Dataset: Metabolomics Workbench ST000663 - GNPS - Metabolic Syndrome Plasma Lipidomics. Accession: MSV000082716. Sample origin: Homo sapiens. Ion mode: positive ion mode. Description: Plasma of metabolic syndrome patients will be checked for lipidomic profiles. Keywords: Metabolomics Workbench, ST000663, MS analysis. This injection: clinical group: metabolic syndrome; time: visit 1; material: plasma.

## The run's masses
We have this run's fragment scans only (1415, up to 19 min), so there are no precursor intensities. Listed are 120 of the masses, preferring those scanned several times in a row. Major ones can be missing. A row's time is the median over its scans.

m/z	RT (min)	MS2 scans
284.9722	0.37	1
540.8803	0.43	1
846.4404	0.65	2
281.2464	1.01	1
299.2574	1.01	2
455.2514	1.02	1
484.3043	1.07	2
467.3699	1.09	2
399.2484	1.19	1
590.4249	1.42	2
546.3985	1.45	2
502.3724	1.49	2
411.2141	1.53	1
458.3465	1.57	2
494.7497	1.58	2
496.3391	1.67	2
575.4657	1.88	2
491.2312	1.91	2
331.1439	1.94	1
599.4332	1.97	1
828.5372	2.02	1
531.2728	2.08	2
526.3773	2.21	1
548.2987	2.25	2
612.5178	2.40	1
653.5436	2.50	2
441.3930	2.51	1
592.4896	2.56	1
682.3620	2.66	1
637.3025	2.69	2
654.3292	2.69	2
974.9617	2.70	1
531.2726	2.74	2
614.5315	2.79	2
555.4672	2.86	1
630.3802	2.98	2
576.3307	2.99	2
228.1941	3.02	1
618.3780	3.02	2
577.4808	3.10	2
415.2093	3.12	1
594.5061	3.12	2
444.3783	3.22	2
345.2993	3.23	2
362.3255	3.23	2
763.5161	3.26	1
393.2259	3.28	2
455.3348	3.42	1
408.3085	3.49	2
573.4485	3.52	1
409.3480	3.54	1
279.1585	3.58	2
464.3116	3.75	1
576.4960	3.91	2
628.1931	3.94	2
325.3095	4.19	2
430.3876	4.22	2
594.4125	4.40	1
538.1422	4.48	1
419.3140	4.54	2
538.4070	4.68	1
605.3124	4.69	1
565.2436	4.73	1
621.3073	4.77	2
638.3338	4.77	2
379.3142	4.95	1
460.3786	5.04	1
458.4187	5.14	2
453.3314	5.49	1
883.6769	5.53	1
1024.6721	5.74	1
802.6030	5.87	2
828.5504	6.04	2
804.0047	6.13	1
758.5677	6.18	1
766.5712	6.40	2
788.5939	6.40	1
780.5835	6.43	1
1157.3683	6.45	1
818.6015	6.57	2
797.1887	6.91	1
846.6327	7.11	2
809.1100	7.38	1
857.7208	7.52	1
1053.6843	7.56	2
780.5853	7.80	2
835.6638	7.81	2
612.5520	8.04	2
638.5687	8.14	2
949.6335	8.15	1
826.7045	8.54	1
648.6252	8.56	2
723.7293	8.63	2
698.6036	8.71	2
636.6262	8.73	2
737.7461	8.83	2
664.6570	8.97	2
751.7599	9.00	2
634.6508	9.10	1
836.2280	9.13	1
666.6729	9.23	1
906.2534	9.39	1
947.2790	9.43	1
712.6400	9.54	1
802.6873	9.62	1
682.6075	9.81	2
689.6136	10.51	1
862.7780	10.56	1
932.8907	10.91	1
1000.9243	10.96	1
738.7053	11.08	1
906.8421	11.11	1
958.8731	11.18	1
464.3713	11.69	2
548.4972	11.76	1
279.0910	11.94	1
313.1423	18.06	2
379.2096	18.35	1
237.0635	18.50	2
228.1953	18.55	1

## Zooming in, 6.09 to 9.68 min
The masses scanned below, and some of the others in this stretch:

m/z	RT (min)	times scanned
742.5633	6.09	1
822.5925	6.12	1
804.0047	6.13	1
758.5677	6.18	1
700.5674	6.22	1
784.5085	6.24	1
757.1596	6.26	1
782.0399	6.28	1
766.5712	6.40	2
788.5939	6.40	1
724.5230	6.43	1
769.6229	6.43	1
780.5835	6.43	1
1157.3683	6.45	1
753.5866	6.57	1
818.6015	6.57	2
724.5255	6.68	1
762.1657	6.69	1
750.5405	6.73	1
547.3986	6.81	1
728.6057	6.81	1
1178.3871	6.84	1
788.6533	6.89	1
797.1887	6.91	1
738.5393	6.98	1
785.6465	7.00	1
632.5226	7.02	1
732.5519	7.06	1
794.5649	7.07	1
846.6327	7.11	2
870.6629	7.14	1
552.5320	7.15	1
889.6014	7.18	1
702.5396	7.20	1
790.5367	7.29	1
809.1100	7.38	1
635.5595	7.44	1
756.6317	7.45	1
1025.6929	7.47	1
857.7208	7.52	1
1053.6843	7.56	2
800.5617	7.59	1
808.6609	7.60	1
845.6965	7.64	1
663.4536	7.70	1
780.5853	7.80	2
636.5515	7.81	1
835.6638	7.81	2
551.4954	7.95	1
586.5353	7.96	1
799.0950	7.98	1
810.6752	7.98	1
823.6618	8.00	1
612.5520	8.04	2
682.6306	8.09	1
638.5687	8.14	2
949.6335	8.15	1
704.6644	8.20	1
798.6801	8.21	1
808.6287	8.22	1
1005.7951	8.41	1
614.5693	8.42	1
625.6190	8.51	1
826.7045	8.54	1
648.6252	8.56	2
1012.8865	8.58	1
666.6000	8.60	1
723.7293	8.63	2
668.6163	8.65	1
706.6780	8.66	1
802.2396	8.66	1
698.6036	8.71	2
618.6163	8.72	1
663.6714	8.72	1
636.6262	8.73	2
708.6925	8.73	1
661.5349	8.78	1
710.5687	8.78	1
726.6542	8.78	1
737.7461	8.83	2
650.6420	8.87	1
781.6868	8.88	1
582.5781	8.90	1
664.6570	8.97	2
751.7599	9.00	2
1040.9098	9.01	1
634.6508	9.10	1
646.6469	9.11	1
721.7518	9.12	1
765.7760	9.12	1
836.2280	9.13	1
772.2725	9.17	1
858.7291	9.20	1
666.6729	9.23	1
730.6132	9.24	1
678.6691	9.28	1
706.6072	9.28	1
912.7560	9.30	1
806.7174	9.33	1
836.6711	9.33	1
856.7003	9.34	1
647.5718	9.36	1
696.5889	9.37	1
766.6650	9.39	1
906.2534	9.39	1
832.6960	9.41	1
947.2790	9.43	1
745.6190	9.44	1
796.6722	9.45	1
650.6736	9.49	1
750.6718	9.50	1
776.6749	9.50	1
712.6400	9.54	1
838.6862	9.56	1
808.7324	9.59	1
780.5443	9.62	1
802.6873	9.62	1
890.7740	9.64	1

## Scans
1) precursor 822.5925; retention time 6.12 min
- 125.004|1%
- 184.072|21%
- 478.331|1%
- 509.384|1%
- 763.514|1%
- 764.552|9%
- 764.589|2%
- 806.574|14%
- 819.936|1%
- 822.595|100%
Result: The ion is best explained as C47H85NO8P+.
Assigned peaks:
- 184.072 = C5H15NO4P+
- 478.331 = C24H49NO6P+
- 764.589 = C45H83NO6P+
- 806.574 = C46H81NO8P+
- 822.595 = C47H85NO8P+ precursor

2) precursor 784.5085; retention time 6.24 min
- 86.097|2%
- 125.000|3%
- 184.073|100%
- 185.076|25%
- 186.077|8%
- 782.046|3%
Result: A weak lead: PC 34:5;O2, C42H74NO10P, [M+H]+.
Assigned peaks:
- 184.073 = C5H15NO4P+

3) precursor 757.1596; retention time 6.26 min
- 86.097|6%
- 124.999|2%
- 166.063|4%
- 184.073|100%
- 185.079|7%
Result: Tentative formulas, best first: C22H38N4O23P+ 0.11. Fragments with one fitting formula: 86.097 C5H12N+.

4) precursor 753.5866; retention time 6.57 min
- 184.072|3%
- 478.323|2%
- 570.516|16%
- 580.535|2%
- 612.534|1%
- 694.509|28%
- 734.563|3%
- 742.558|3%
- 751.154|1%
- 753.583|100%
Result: Lipid SM 36:1;O2 (C41H83N2O6P, [M+Na]+); chains and positions are not fixed.
Assigned peaks:
- 478.323 = C22H50NNaO6P+
- 694.509 = C38H74NNaO6P+
- 753.583 = C41H83N2NaO6P+ precursor

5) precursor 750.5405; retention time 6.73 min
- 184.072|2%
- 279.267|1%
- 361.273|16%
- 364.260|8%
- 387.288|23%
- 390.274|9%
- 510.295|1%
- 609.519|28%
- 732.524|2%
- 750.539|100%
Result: The ion is C43H77NO7P+. Likely class: Glycerophospholipids.
Assigned peaks:
- 184.072 = C5H15NO4P+
- 279.267 = C19H35O+
- 361.273 = C23H37O3+
- 364.260 = C18H39NO4P+
- 387.288 = C25H39O3+
- 390.274 = C20H41NO4P+
- 510.295 = C27H45NO6P+
- 750.539 = C43H77NO7P+ precursor

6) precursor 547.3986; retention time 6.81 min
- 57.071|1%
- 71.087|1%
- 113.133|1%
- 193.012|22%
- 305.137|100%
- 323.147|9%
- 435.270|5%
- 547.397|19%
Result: Tris(2-ethylhexyl)trimellitate, C33H54O6, [M+H]+, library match (level 2). SMILES CCCCC(CC)COC(=O)c1ccc(C(=O)OCC(CC)CCCC)c(C(=O)OCC(CC)CCCC)c1 No standard was run, so an isomer is possible. Compound class: Benzenoids > Benzene and substituted derivatives.
Assigned peaks:
- 193.012 = C9H5O5+
- 305.137 = C17H21O5+
- 323.147 = C17H23O6+
- 547.397 = C33H55O6+ precursor

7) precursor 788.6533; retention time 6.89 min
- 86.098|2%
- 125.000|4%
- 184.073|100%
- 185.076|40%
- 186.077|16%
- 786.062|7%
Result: Lipid PC O-37:1 (C45H90NO7P, [M+H]+); chains and positions are not fixed.
Assigned peaks:
- 184.073 = C5H15NO4P+

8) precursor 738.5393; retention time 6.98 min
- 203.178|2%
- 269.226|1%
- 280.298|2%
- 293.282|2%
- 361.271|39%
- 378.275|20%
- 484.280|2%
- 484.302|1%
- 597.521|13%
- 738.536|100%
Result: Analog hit: PE O-36:5 | [M+H]+ | delta +14.0157 | +CH2. So [M+H]+ of C42H76NO7P. Likely change: one more CH2 (methylated form or homolog). The link is tentative.
Assigned peaks:
- 269.226 = C20H29+
- 280.298 = C19H38N+
- 293.282 = C20H37O+
- 361.271 = C23H37O3+
- 378.275 = C19H41NO4P+
- 484.280 = C25H43NO6P+
- 597.521 = C40H69O3+
- 738.536 = C42H77NO7P+ precursor

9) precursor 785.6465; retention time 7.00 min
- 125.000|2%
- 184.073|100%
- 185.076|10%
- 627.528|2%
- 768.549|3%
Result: sphingomyelin; SM 40:2;O2; C45H89N2O6P; [M+H]+.
Assigned peaks:
- 184.073 = C5H15NO4P+

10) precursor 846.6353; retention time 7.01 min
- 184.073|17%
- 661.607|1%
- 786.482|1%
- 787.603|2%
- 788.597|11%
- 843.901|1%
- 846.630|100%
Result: Lipid: PC O-42:7 (C50H88NO7P, [M+H]+). Sum composition; the individual chains are not resolved.
Assigned peaks:
- 184.073 = C5H15NO4P+
- 787.603 = C48H84O6P+
- 788.597 = C47H83NO6P+
- 846.630 = C50H89NO7P+ precursor

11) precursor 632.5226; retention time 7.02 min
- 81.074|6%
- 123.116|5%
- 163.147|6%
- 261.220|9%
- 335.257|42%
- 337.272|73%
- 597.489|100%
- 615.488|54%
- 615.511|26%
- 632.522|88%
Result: The ion is C39H70NO5+. Likely class: Glycerolipids.
Assigned peaks:
- 123.116 = C9H15+
- 163.147 = C12H19+
- 261.220 = C18H29O+
- 335.257 = C21H35O3+
- 337.272 = C21H37O3+
- 597.489 = C39H65O4+
- 632.522 = C39H70NO5+ precursor

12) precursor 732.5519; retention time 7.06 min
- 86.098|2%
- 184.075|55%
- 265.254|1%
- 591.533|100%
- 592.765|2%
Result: Tentative composition C40H79NO8P+. Likely class: Glycerophospholipids.
Assigned peaks:
- 184.075 = C12H10NO+
- 591.533 = C38H71O4+

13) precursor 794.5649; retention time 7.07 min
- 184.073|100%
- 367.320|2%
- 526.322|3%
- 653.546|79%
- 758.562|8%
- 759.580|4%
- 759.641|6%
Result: The ion is C45H81NO8P+. Likely class: Glycerophospholipids.
Assigned peaks:
- 184.073 = C5H15NO4P+

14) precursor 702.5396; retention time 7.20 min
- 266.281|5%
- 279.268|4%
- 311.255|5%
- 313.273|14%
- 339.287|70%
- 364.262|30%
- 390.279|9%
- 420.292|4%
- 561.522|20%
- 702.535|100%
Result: [M+H]+ of C39H76NO7P. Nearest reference: PE O-34:2; the fit is partial. Class: ether phosphatidylethanolamine.
Assigned peaks:
- 313.273 = C19H37O3+
- 339.287 = C21H39O3+
- 702.535 = C39H77NO7P+ precursor

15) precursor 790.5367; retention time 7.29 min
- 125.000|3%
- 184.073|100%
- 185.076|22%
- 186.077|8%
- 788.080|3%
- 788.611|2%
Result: The ion is C45H77NO8P+. Likely class: Glycerophospholipids.
Assigned peaks:
- 184.073 = C5H15NO4P+

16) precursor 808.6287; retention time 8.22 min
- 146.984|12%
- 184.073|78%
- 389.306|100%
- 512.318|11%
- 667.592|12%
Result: Tentative composition C46H87N3O6P+.
Assigned peaks:
- 146.984 = C4H4O4P+
- 184.073 = C5H15NO4P+

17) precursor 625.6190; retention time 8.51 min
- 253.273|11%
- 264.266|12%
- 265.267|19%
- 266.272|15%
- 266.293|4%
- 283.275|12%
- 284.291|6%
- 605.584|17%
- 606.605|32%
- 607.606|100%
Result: Tentative composition C39H81N2O3+.

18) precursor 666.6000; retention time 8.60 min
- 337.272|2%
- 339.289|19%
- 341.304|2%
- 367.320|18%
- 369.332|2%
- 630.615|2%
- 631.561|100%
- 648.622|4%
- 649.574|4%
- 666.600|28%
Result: C41H80NO5+; most likely C41H76O5 as [M+NH4]+. No structure assigned. Likely class: Glycerolipids.
Assigned peaks:
- 339.289 = C21H39O3+
- 367.320 = C23H43O3+
- 631.561 = C41H75O4+
- 666.600 = C41H80NO5+ precursor

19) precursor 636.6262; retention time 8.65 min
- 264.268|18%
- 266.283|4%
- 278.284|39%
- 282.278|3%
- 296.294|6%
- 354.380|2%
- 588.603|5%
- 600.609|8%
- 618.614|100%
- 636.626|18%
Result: C41H82NO3+; most likely C41H81NO3 as [M+H]+. No structure assigned. Likely class: Sphingolipids.
Assigned peaks:
- 264.268 = C18H34N+
- 278.284 = C19H36N+
- 296.294 = C19H38NO+
- 600.609 = C41H78NO+
- 618.614 = C41H80NO2+
- 636.626 = C41H82NO3+ precursor

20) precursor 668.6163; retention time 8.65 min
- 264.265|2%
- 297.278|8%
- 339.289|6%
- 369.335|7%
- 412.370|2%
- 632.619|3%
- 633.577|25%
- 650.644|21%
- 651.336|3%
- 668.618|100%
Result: DG 18:1_20:0, C41H78O5, [M+NH4]+; diacylglycerol by its class-specific fragments.
Assigned peaks:
- 297.278 = C19H37O2+
- 339.289 = C21H39O3+
- 369.335 = C23H45O3+
- 633.577 = C41H77O4+
- 668.618 = C41H82NO5+ precursor

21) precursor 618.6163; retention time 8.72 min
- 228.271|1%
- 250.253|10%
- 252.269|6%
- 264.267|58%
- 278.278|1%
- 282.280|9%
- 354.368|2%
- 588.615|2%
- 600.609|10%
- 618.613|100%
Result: Appears at about the same time as scan 19, and together they fit one molecule, C41H81NO3, as [M+H]+ there and [M+H-H2O]+ here. That would make the ion C41H80NO2+.
Assigned peaks:
- 250.253 = C17H32N+
- 252.269 = C17H34N+
- 264.267 = C18H34N+
- 282.280 = C18H36NO+
- 600.609 = C41H78NO+
- 618.613 = C41H80NO2+ precursor

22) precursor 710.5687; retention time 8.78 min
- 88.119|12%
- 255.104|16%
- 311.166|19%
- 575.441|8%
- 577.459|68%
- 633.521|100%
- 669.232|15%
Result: Tentative formulas, best first: C45H76NO5+ 0.19.

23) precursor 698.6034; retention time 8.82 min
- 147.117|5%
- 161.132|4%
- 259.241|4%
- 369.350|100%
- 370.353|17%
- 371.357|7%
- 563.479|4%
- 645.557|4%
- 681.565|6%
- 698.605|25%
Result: C45H80NO4+; most likely C45H76O4 as [M+NH4]+. No structure assigned. Likely class: Steroids and steroid derivatives.
Assigned peaks:
- 147.117 = C11H15+
- 369.350 = C27H45+
- 698.605 = C45H80NO4+ precursor

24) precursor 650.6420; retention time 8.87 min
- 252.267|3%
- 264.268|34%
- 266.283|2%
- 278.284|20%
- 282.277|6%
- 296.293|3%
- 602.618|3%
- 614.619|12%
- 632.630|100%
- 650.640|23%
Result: Cer 42:1;O2, C42H83NO3, [M+H]+; ceramide by its class-specific fragments.
Assigned peaks:
- 264.268 = C18H34N+
- 278.284 = C19H36N+
- 282.277 = C18H36NO+
- 614.619 = C42H80NO+
- 632.630 = C42H82NO2+
- 650.640 = C42H84NO3+ precursor

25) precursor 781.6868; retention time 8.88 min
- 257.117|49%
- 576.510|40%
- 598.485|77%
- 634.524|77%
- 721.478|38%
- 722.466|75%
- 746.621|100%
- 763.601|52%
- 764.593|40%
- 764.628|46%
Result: No annotation.

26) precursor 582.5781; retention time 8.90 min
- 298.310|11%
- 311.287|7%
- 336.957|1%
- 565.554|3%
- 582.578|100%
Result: A weak lead: Cer 37:0;O2, C37H75NO3, [M+H]+.
Assigned peaks:
- 298.310 = C19H40NO+
- 565.554 = C37H73O3+
- 582.578 = C37H76NO3+ precursor

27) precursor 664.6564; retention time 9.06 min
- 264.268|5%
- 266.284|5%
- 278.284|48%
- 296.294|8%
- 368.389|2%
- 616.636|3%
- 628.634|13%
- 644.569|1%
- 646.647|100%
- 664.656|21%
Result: The ion is C43H86NO3+. Likely class: Sphingolipids.
Assigned peaks:
- 264.268 = C18H34N+
- 266.284 = C18H36N+
- 278.284 = C19H36N+
- 296.294 = C19H38NO+
- 628.634 = C43H82NO+
- 646.647 = C43H84NO2+
- 664.656 = C43H86NO3+ precursor

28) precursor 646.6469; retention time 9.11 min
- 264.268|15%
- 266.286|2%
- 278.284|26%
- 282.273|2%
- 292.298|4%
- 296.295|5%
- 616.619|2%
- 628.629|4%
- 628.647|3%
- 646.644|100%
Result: The ion is C43H84NO2+. Likely class: Sphingolipids.
Assigned peaks:
- 264.268 = C18H34N+
- 278.284 = C19H36N+
- 292.298 = C20H38N+
- 296.295 = C19H38NO+
- 646.644 = C43H84NO2+ precursor

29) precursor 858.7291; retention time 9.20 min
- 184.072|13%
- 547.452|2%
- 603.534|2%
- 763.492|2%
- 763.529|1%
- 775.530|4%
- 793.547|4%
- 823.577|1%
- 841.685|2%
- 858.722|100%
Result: Level 3: PC O-42:1 | C50H100NO7P | [M+H]+. Sum composition; the individual chains are not resolved.
Assigned peaks:
- 184.072 = C5H15NO4P+
- 547.452 = C31H64O5P+
- 858.722 = C50H101NO7P+ precursor

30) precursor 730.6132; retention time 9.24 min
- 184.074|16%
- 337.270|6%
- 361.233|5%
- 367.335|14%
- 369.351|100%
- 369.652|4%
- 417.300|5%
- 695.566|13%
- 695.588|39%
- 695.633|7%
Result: A weak lead: CE 22:6;O, C49H76O3, [M+NH4]+. This scan alone may not settle the call.
Assigned peaks:
- 367.335 = C27H43+
- 369.351 = C27H45+

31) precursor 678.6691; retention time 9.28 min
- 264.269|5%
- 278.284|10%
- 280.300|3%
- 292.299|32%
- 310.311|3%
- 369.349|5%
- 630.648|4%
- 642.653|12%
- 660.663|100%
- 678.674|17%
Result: C44H88NO3+; most likely C44H87NO3 as [M+H]+. No structure assigned. Likely class: Sphingolipids.
Assigned peaks:
- 264.269 = C18H34N+
- 278.284 = C19H36N+
- 292.299 = C20H38N+
- 369.349 = C27H45+
- 642.653 = C44H84NO+
- 660.663 = C44H86NO2+
- 678.674 = C44H88NO3+ precursor

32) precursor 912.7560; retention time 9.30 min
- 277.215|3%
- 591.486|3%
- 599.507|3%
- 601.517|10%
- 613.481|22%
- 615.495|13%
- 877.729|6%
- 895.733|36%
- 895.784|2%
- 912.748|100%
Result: Level 3: C57H98O7 | [M+NH4]+ | TG 54:6;O or isomer. (triacylglycerol).
Assigned peaks:
- 277.215 = C18H29O2+
- 599.507 = C39H67O4+
- 601.517 = C39H69O4+
- 613.481 = C39H65O5+
- 615.495 = C39H67O5+
- 895.733 = C57H99O7+

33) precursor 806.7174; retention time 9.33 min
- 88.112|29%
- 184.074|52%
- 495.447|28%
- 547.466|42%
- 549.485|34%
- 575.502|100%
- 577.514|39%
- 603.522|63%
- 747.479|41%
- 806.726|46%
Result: Precursor ion composition C50H96NO6+; no structure assigned.
Assigned peaks:
- 88.112 = C5H14N+
- 549.485 = C35H65O4+
- 575.502 = C37H67O4+
- 577.514 = C37H69O4+
- 603.522 = C38H69NO4+•
- 806.726 = C50H96NO6+ precursor

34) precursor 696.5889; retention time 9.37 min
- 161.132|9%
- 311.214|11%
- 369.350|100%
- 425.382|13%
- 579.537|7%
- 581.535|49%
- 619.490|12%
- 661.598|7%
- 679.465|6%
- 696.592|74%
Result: The ion is C45H78NO4+. Likely class: Steroids and steroid derivatives.
Assigned peaks:
- 161.132 = C12H17+
- 369.350 = C27H45+
- 696.592 = C45H78NO4+ precursor

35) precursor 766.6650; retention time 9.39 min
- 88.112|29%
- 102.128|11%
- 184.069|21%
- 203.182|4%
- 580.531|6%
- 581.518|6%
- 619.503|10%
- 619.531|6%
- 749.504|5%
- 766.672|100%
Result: Fragments with one fitting formula: 102.128 C6H16N+, 88.112 C5H14N+.

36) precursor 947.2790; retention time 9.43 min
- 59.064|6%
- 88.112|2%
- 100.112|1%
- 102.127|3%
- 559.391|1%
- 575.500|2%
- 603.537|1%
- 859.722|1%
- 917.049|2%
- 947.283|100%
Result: Fragments with one fitting formula: 102.127 C6H16N+, 100.112 C6H14N+, 88.112 C5H14N+.

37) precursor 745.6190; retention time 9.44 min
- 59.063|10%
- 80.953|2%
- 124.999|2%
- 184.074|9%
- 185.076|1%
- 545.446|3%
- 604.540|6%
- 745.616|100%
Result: sphingomyelin; SM 37:1;O2; C42H85N2O6P; [M+H]+.
Assigned peaks:
- 124.999 = C2H6O4P+
- 545.446 = C30H62N2O4P+
- 604.540 = C35H75NO4P+
- 745.616 = C42H86N2O6P+ precursor

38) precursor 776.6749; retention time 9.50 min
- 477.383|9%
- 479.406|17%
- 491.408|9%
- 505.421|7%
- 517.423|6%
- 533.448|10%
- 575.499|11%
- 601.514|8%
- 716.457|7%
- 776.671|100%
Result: The ion is C48H90NO6+. Likely class: Glycerolipids.
Assigned peaks:
- 477.383 = C29H51NO4+•
- 479.406 = C30H55O4+
- 491.408 = C31H55O4+
- 505.421 = C32H57O4+
- 517.423 = C33H57O4+
- 575.499 = C37H67O4+
- 776.671 = C48H90NO6+ precursor

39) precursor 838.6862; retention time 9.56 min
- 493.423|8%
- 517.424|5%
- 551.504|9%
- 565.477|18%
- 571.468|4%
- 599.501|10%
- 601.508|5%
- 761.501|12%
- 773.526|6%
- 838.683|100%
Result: Level 4: C53H92NO6+.
Assigned peaks:
- 493.423 = C31H57O4+
- 517.424 = C33H57O4+
- 551.504 = C35H67O4+
- 571.468 = C37H63O4+
- 599.501 = C39H67O4+
- 601.508 = C38H67NO4+•
- 838.683 = C53H92NO6+ precursor

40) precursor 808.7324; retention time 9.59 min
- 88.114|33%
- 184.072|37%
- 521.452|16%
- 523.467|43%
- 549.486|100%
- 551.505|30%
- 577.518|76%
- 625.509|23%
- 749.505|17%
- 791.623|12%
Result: The ion is best explained as C50H98NO6+.
Assigned peaks:
- 549.486 = C35H65O4+
- 551.505 = C35H67O4+
- 577.518 = C37H69O4+

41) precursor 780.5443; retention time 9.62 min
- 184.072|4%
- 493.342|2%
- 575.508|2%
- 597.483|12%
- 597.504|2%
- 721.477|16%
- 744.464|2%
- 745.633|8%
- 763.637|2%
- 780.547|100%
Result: Tentative composition C42H80NNaO8P+. The call may need more than this one scan.
Assigned peaks:
- 721.477 = C39H71NaO8P+
- 780.547 = C42H80NNaO8P+ precursor

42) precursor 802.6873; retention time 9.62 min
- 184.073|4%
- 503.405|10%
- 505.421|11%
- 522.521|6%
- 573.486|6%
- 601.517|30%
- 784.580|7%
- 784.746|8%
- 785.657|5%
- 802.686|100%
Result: [M+NH4]+ of TG 47:4, C50H88O6 (rule-based lipid annotation).
Assigned peaks:
- 503.405 = C32H55O4+
- 505.421 = C32H57O4+
- 522.521 = C34H68NO2+
- 573.486 = C37H65O4+
- 601.517 = C39H69O4+
- 802.686 = C50H92NO6+ precursor

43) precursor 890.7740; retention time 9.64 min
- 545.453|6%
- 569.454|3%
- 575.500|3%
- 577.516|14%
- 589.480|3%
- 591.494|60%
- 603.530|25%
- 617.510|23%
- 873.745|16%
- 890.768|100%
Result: Formula only (level 4): ion C55H104NO7+; adduct uncertain.
Assigned peaks:
- 545.453 = C35H61O4+
- 575.500 = C37H67O4+
- 577.516 = C37H69O4+
- 589.480 = C37H65O5+
- 591.494 = C37H67O5+
- 603.530 = C39H71O4+
- 617.510 = C39H69O5+

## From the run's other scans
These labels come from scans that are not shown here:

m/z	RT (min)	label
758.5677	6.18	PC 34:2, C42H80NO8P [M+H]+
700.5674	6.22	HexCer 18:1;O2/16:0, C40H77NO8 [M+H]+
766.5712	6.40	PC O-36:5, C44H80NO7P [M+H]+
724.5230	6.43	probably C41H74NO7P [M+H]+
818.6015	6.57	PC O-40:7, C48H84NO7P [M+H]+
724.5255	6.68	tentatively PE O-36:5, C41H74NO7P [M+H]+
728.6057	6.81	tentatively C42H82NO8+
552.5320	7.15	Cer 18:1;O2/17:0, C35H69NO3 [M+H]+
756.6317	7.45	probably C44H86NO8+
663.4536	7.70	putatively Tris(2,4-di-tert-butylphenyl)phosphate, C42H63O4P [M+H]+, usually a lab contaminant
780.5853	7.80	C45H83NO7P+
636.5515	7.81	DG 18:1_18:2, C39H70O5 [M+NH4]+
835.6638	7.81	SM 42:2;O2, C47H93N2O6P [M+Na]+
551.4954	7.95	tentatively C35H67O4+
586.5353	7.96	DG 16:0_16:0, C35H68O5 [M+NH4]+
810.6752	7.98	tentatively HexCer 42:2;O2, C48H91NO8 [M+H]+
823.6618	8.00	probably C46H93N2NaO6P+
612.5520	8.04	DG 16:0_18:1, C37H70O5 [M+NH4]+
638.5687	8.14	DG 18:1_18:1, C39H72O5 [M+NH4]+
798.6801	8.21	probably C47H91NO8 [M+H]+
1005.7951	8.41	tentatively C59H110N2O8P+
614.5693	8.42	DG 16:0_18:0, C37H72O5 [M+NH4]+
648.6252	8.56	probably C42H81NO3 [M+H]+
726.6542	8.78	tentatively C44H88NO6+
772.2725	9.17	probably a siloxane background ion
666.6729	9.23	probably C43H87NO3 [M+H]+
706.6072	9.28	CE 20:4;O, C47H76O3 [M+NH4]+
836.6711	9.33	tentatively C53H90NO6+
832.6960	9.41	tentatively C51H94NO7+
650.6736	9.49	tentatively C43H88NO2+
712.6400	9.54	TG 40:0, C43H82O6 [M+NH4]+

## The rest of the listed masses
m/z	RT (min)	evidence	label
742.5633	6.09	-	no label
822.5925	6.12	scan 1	C47H85NO8P+
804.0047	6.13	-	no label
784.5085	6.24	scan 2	tentatively PC 34:5;O2, C42H74NO10P [M+H]+
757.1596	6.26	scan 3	no label
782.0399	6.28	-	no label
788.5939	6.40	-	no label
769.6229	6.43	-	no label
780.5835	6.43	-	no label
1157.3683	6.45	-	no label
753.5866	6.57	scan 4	SM 36:1;O2, C41H83N2O6P [M+Na]+
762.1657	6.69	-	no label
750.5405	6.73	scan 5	C43H77NO7P+
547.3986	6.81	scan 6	putatively Tris(2-ethylhexyl)trimellitate or an isomer, C33H54O6 [M+H]+, usually a lab contaminant
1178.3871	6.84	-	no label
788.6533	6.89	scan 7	PC O-37:1, C45H90NO7P [M+H]+
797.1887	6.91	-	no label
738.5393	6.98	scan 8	probably C42H76NO7P [M+H]+
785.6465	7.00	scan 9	SM 40:2;O2, C45H89N2O6P [M+H]+
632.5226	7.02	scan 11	C39H70NO5+
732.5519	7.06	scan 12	tentatively C40H79NO8P+
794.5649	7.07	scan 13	C45H81NO8P+
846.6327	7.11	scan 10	PC O-42:7, C50H88NO7P [M+H]+
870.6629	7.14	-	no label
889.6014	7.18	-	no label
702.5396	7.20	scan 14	tentatively PE O-34:2 or an isomer, C39H76NO7P [M+H]+
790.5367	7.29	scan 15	C45H77NO8P+
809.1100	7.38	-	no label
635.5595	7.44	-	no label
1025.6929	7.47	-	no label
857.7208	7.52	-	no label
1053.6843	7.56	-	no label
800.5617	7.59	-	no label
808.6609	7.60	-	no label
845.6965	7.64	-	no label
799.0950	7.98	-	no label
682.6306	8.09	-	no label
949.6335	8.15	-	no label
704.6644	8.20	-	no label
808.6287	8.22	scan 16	tentatively C46H87N3O6P+
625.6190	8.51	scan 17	tentatively C39H81N2O3+
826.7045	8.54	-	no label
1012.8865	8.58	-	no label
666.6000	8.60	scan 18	probably C41H76O5 [M+NH4]+
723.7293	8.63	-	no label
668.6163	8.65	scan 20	DG 18:1_20:0, C41H78O5 [M+NH4]+
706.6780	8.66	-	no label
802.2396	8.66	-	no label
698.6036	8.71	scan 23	probably C45H76O4 [M+NH4]+
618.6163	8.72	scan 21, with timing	probably [M+H-H2O]+ of the molecule that gives 636.6262 (C41H81NO3)
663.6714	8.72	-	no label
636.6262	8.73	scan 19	probably C41H81NO3 [M+H]+
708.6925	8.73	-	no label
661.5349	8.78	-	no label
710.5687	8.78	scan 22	no label
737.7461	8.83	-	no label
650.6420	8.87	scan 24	Cer 42:1;O2, C42H83NO3 [M+H]+
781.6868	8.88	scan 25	no label
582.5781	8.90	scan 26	tentatively Cer 37:0;O2, C37H75NO3 [M+H]+
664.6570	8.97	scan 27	C43H86NO3+
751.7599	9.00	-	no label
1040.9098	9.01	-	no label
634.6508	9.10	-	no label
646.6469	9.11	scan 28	C43H84NO2+
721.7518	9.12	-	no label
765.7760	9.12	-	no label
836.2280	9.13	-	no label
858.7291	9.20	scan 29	PC O-42:1, C50H100NO7P [M+H]+
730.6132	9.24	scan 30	tentatively CE 22:6;O, C49H76O3 [M+NH4]+
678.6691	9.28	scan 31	probably C44H87NO3 [M+H]+
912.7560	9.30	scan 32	tentatively TG 54:6;O or an isomer, C57H98O7 [M+NH4]+
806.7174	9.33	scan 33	C50H96NO6+
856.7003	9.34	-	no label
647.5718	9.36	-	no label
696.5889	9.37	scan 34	C45H78NO4+
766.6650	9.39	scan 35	no label
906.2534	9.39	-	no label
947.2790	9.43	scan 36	no label
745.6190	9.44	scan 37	SM 37:1;O2, C42H85N2O6P [M+H]+
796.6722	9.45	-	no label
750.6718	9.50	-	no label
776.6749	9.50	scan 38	C48H90NO6+
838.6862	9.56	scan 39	C53H92NO6+
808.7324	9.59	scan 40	C50H98NO6+
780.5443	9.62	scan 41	tentatively C42H80NNaO8P+
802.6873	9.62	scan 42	TG 47:4, C50H88O6 [M+NH4]+
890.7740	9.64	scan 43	C55H104NO7+

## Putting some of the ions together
- At 8.73 min, 2 masses probably come from one molecule, C41H81NO3: 636.6262 [M+H]+ and 618.6163 [M+H-H2O]+.